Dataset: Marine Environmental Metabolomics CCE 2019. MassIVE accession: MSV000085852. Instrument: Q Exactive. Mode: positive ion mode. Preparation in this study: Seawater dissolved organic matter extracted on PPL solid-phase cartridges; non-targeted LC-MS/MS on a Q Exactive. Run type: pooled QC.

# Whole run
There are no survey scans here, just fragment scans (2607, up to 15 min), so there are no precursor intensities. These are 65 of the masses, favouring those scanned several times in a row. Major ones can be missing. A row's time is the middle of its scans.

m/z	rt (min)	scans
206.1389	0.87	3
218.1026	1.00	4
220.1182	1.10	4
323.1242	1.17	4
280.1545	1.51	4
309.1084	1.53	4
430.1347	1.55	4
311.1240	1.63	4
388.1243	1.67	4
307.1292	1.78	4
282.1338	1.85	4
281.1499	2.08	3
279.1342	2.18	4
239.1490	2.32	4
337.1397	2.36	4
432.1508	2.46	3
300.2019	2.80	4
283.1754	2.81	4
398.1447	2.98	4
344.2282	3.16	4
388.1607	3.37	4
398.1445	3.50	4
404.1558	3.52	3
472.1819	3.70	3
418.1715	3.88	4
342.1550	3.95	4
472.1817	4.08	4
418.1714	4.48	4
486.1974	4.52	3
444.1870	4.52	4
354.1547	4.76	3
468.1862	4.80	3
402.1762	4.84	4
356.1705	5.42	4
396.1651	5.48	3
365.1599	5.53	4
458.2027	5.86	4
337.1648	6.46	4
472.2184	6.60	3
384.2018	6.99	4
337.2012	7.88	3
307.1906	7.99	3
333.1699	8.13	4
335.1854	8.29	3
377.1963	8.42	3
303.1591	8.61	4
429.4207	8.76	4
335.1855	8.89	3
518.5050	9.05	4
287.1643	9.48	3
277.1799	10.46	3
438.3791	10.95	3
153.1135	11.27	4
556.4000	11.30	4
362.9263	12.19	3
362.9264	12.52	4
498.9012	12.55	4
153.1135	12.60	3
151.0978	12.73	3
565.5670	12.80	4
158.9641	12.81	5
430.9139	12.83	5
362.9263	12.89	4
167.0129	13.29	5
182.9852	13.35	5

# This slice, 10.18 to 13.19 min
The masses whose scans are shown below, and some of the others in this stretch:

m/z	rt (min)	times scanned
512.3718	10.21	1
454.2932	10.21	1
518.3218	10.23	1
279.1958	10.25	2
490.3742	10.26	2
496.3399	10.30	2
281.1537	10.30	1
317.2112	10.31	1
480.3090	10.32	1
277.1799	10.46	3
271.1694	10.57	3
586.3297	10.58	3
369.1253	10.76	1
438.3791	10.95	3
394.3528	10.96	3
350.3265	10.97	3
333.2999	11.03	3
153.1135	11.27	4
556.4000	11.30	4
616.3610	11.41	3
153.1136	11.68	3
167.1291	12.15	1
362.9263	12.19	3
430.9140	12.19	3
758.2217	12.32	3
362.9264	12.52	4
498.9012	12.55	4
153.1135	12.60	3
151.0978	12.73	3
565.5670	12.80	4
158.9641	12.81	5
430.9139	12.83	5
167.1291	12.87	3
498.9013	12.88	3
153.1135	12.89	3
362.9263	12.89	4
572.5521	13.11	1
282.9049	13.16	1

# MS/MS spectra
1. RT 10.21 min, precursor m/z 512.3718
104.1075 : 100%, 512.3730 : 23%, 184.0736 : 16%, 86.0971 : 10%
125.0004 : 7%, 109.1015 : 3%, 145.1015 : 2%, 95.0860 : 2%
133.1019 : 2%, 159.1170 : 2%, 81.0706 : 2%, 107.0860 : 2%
The ion is C25H55NO7P+. Estimated probability 0.96. Likely class: Glycerophospholipids.
Assigned peaks:
  86.0971 = C5H12N+
  104.1075 = C5H14NO+
  125.0004 = C2H6O4P+
  184.0736 = C5H15NO4P+
  512.3730 = precursor

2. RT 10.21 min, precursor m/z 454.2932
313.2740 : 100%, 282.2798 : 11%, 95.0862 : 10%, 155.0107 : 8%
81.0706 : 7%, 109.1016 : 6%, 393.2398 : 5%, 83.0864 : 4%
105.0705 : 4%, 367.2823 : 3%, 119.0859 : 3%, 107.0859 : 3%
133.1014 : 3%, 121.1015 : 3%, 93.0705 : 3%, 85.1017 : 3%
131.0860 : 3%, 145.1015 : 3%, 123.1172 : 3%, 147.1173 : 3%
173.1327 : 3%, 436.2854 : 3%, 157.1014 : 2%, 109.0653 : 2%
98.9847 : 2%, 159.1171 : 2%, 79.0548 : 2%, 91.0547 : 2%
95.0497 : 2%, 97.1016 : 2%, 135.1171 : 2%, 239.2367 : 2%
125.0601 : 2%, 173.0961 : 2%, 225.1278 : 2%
LPE 16:0, C21H44NO7P, [M+H]+; lysophosphatidylethanolamine by its class-specific fragments. Branching and the place of the chain on the backbone are not determined.
Assigned peaks:
  81.0706 = C6H9+
  83.0864 = C6H11+
  95.0862 = C7H11+
  109.1016 = C8H13+
  155.0107 = C3H8O5P+
  282.2798 = C18H36NO+
  313.2740 = C19H37O3+

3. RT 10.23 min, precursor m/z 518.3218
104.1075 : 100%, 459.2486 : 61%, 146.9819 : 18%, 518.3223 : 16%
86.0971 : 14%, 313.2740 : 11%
[M+Na]+ of LPC 16:0, C24H50NO7P; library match, given at the level the spectrum supports. Class: lysophosphatidylcholine.
Assigned peaks:
  86.0971 = C5H12N+
  104.1075 = C5H14NO+
  146.9819 = C2H5NaO4P+
  518.3223 = precursor

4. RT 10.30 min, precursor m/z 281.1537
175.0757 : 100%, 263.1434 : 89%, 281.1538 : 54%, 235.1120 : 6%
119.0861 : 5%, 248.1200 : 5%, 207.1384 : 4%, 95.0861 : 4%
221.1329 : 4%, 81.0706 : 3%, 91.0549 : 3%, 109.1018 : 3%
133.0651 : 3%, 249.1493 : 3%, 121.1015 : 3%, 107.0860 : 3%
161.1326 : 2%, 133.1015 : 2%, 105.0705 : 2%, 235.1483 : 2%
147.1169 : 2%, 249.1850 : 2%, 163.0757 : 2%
C19H21O2+; most likely C19H20O2 as [M+H]+. No structure assigned. Estimated probability 0.82.
Assigned peaks:
  119.0861 = C9H11+
  175.0757 = C11H11O2+
  235.1120 = C17H15O+ (C2H6O lost)
  263.1434 = C19H19O+ (H2O lost)
  281.1538 = precursor

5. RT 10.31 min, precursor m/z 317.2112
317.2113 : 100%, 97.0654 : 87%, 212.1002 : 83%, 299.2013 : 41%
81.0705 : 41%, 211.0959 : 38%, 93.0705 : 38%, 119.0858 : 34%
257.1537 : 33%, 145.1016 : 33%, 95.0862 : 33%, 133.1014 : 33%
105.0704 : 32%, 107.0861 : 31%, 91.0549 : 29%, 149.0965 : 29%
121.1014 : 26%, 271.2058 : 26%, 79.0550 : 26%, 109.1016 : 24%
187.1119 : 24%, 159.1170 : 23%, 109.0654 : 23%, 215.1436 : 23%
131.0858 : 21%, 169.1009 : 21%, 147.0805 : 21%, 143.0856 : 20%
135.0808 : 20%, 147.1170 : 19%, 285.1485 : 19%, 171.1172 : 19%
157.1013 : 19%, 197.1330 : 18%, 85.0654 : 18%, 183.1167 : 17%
The ion is C20H29O3+. Estimated probability 1.00.
Assigned peaks:
  79.0550 = C6H7+
  81.0705 = C6H9+
  85.0654 = C5H9O+
  91.0549 = C7H7+
  93.0705 = C7H9+
  95.0862 = C7H11+
  97.0654 = C6H9O+
  105.0704 = C8H9+
  107.0861 = C8H11+
  109.0654 = C7H9O+
  109.1016 = C8H13+
  119.0858 = C9H11+
  121.1014 = C9H13+
  131.0858 = C10H11+
  133.1014 = C10H13+
  135.0808 = C9H11O+
  143.0856 = C11H11+
  147.0805 = C10H11O+
  147.1170 = C11H15+
  149.0965 = C10H13O+
  157.1013 = C12H13+
  159.1170 = C12H15+
  169.1009 = C13H13+
  171.1172 = C13H15+
  183.1167 = C14H15+
  187.1119 = C13H15O+
  197.1330 = C15H17+
  215.1436 = C15H19O+
  257.1537 = C17H21O2+ (C3H8O lost)
  271.2058 = C19H27O+ (CH2O2 lost)
  299.2013 = C20H27O2+ (H2O lost)
  317.2113 = precursor

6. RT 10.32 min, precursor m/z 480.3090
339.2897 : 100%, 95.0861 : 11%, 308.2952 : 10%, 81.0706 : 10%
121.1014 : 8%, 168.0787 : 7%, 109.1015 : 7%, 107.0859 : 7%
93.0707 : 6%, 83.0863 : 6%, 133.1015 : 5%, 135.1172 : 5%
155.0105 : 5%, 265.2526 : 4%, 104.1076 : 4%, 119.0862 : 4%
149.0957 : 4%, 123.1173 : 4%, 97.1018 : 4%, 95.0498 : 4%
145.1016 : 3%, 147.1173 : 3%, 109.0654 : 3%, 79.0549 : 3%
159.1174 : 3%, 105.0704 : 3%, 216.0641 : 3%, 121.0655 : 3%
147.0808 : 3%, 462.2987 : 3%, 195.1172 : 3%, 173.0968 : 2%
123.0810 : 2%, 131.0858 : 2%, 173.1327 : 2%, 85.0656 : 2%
LPE 18:1, C23H46NO7P, [M+H]+; lysophosphatidylethanolamine by its class-specific fragments.
Assigned peaks:
  81.0706 = C6H9+
  83.0863 = C6H11+
  93.0707 = C7H9+
  95.0861 = C7H11+
  107.0859 = C8H11+
  109.1015 = C8H13+
  119.0862 = C9H11+
  121.1014 = C9H13+
  133.1015 = C10H13+
  135.1172 = C10H15+
  149.0957 = C10H13O+
  155.0105 = C3H8O5P+
  168.0787 = C5H15NO3P+
  308.2952 = C20H38NO+
  339.2897 = C21H39O3+

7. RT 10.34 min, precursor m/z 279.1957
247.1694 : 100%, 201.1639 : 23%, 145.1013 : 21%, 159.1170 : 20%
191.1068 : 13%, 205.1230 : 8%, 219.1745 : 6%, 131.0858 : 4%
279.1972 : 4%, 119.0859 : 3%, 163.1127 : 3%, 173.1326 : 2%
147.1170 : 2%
The ion is C17H27O3+. Estimated probability 1.00.
Assigned peaks:
  131.0858 = C10H11+
  159.1170 = C12H15+
  191.1068 = C12H15O2+ (C5H12O lost)
  201.1639 = C15H21+ (C2H6O3 lost)
  205.1230 = C13H17O2+ (C4H10O lost)
  219.1745 = C15H23O+ (C2H4O2 lost)
  247.1694 = C16H23O2+ (CH4O lost)
  279.1972 = precursor

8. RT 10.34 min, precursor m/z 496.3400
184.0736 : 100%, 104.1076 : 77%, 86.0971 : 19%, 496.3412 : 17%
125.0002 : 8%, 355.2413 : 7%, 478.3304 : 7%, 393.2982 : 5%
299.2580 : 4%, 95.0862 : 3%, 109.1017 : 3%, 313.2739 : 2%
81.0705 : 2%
Appears at about the same time as scan 3, and together they fit one molecule, C24H50NO7P, as [M+Na]+ there and [M+H]+ here. Fragments are those of a lysophosphatidylcholine. Mass fits LPC 16:0, C24H50NO7P, as [M+H]+.
Assigned peaks:
  86.0971 = C5H12N+
  104.1076 = C5H14NO+
  125.0002 = C2H6O4P+
  184.0736 = C5H15NO4P+
  478.3304 = C24H49NO6P+ (H2O lost)
  496.3412 = precursor

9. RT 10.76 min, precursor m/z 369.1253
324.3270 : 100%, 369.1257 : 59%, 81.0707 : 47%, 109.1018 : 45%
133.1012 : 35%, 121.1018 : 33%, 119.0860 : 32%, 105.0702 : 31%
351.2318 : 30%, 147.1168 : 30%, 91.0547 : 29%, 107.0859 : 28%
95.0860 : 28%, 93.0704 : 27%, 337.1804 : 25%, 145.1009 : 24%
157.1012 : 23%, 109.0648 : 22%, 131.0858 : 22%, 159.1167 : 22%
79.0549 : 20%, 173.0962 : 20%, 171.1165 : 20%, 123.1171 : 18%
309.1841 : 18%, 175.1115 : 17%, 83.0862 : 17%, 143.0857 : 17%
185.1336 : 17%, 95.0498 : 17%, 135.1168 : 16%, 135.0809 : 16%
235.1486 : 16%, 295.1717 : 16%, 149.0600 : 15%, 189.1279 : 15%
Tentative composition C21H22O4P+. This spectrum alone may not be enough to confirm it. Estimated probability 0.71.
Chance of each structure for C21H21O4P [M+H]+:
  2-Isopropylphenyl diphenyl phosphate, CC(C)c1ccccc1OP(=O)(Oc1ccccc1)Oc1ccccc1 0.27
  diphenyl (4-propan-2-ylphenyl) phosphate, CC(C)c1ccc(OP(=O)(Oc2ccccc2)Oc2ccccc2)cc1 0.12
  none of these 0.61
Assigned peaks:
  79.0549 = C6H7+
  81.0707 = C6H9+
  83.0862 = C6H11+
  91.0547 = C7H7+
  93.0704 = C7H9+
  95.0498 = C6H7O+
  95.0860 = C7H11+
  105.0702 = C8H9+
  107.0859 = C8H11+
  109.0648 = C7H9O+
  109.1018 = C8H13+
  119.0860 = C9H11+
  121.1018 = C9H13+
  123.1171 = C9H15+
  131.0858 = C10H11+
  133.1012 = C10H13+
  135.0809 = C9H11O+
  135.1168 = C10H15+
  143.0857 = C11H11+
  147.1168 = C11H15+
  157.1012 = C12H13+
  159.1167 = C12H15+
  173.0962 = C12H13O+
  175.1115 = C12H15O+
  185.1336 = C14H17+
  189.1279 = C13H17O+
  235.1486 = C18H19+
  369.1257 = precursor

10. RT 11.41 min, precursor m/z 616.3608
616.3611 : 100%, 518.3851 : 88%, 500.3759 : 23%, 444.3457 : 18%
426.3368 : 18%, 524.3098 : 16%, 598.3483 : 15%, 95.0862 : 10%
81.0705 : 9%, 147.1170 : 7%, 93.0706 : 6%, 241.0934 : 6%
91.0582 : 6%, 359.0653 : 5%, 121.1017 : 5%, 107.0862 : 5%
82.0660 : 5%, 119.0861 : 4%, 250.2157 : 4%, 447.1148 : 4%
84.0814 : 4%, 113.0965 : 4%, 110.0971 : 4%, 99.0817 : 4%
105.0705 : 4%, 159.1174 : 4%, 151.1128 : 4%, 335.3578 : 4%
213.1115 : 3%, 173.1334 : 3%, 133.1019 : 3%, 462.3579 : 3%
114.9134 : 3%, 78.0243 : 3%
Losses from the precursor: H3PO4 to 518.3851. By mass alone: 147.1170 C11H15+, 121.1017 C9H13+, 107.0862 C8H11+, 95.0862 C7H11+, 93.0706 C7H9+, 81.0705 C6H9+.

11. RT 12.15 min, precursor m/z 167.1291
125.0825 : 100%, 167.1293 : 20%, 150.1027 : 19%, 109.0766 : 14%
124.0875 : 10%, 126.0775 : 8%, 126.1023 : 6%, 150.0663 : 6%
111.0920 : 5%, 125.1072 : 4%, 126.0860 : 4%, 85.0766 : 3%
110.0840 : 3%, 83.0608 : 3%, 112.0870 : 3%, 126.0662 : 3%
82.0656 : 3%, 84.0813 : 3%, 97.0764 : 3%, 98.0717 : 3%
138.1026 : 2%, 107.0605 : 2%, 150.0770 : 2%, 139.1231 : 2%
C8H15N4+; most likely C8H14N4 as [M+H]+. No structure assigned. Estimated probability 0.89.
Assigned peaks:
  109.0766 = C6H9N2+ (C2H6N2 lost)
  111.0920 = C6H11N2+ (C2H4N2 lost)
  124.0875 = C6H10N3+ (C2H5N lost)
  125.0825 = C5H9N4+ (C3H6 lost)
  125.1072 = C7H13N2+ (CH2N2 lost)
  126.1023 = C6H12N3+ (C2H3N lost)
  150.1027 = C8H12N3+ (NH3 lost)
  167.1293 = precursor

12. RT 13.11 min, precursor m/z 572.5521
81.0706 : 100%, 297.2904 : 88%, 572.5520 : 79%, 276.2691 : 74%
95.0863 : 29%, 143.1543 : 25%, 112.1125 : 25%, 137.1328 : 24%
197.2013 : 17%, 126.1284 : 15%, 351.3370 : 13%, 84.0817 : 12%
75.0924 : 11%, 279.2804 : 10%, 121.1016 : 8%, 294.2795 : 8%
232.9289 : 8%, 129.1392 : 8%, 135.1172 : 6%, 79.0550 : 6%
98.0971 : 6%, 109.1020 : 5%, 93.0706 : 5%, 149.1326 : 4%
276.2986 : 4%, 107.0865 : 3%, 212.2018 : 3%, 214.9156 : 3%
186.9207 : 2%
By mass alone: 137.1328 C10H17+, 135.1172 C10H15+, 129.1392 C7H17N2+, 126.1284 C8H16N+, 121.1016 C9H13+, 112.1125 C7H14N+, 109.1020 C8H13+, 98.0971 C6H12N+, 95.0863 C7H11+, 81.0706 C6H9+, 79.0550 C6H7+, 75.0924 C3H11N2+.

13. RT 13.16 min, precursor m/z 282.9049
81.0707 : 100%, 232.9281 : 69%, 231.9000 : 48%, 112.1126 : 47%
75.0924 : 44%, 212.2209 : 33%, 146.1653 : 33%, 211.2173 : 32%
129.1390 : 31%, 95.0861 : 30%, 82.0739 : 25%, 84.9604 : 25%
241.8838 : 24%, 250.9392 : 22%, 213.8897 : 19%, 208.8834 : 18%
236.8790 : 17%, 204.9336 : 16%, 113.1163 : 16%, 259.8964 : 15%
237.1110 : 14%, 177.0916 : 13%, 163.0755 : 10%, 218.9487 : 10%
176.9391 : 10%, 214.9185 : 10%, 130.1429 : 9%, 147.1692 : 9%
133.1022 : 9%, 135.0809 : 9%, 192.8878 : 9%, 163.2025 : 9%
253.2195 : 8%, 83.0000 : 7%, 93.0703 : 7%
By mass alone: 81.0707 C6H9+, 75.0924 C3H11N2+.

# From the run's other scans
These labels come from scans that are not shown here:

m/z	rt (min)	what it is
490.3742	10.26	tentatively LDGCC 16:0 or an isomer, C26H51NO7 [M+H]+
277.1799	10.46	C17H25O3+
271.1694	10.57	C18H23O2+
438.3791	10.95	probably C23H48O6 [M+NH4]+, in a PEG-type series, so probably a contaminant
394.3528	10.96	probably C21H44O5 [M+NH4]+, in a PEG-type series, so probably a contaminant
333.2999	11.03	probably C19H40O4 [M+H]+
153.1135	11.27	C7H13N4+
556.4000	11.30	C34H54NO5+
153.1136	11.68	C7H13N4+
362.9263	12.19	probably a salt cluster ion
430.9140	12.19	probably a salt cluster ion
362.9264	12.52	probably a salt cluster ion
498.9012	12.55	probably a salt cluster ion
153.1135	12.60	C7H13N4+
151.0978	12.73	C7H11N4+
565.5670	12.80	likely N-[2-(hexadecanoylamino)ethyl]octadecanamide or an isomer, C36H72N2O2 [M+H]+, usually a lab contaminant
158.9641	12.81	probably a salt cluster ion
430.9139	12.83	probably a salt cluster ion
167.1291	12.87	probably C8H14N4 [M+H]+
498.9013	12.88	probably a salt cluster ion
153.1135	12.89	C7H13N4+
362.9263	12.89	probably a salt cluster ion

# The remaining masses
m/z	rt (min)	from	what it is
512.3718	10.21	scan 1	C25H55NO7P+
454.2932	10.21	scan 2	LPE 16:0, C21H44NO7P [M+H]+
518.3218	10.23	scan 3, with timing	probably [M+Na]+ of the molecule that gives 496.3399 (LPC 16:0)
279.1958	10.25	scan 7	C17H27O3+
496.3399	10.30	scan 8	LPC 16:0, C24H50NO7P [M+H]+
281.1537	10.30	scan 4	probably C19H20O2 [M+H]+
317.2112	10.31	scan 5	C20H29O3+
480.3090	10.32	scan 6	LPE 18:1, C23H46NO7P [M+H]+
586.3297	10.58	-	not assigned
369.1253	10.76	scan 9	tentatively C21H22O4P+
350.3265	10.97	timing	probably [M+NH4]+ of the molecule that gives 333.2999 (C19H40O4)
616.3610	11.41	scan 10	not assigned
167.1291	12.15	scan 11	probably C8H14N4 [M+H]+
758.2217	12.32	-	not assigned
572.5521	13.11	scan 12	not assigned
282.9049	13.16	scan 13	not assigned

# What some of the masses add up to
- At 10.30 min, 2 masses probably come from one molecule, LPC 16:0 (C24H50NO7P): 496.3399 [M+H]+ and 518.3218 [M+Na]+.
- At 11.03 min, 2 masses probably come from one molecule, C19H40O4: 333.2999 [M+H]+ and 350.3265 [M+NH4]+.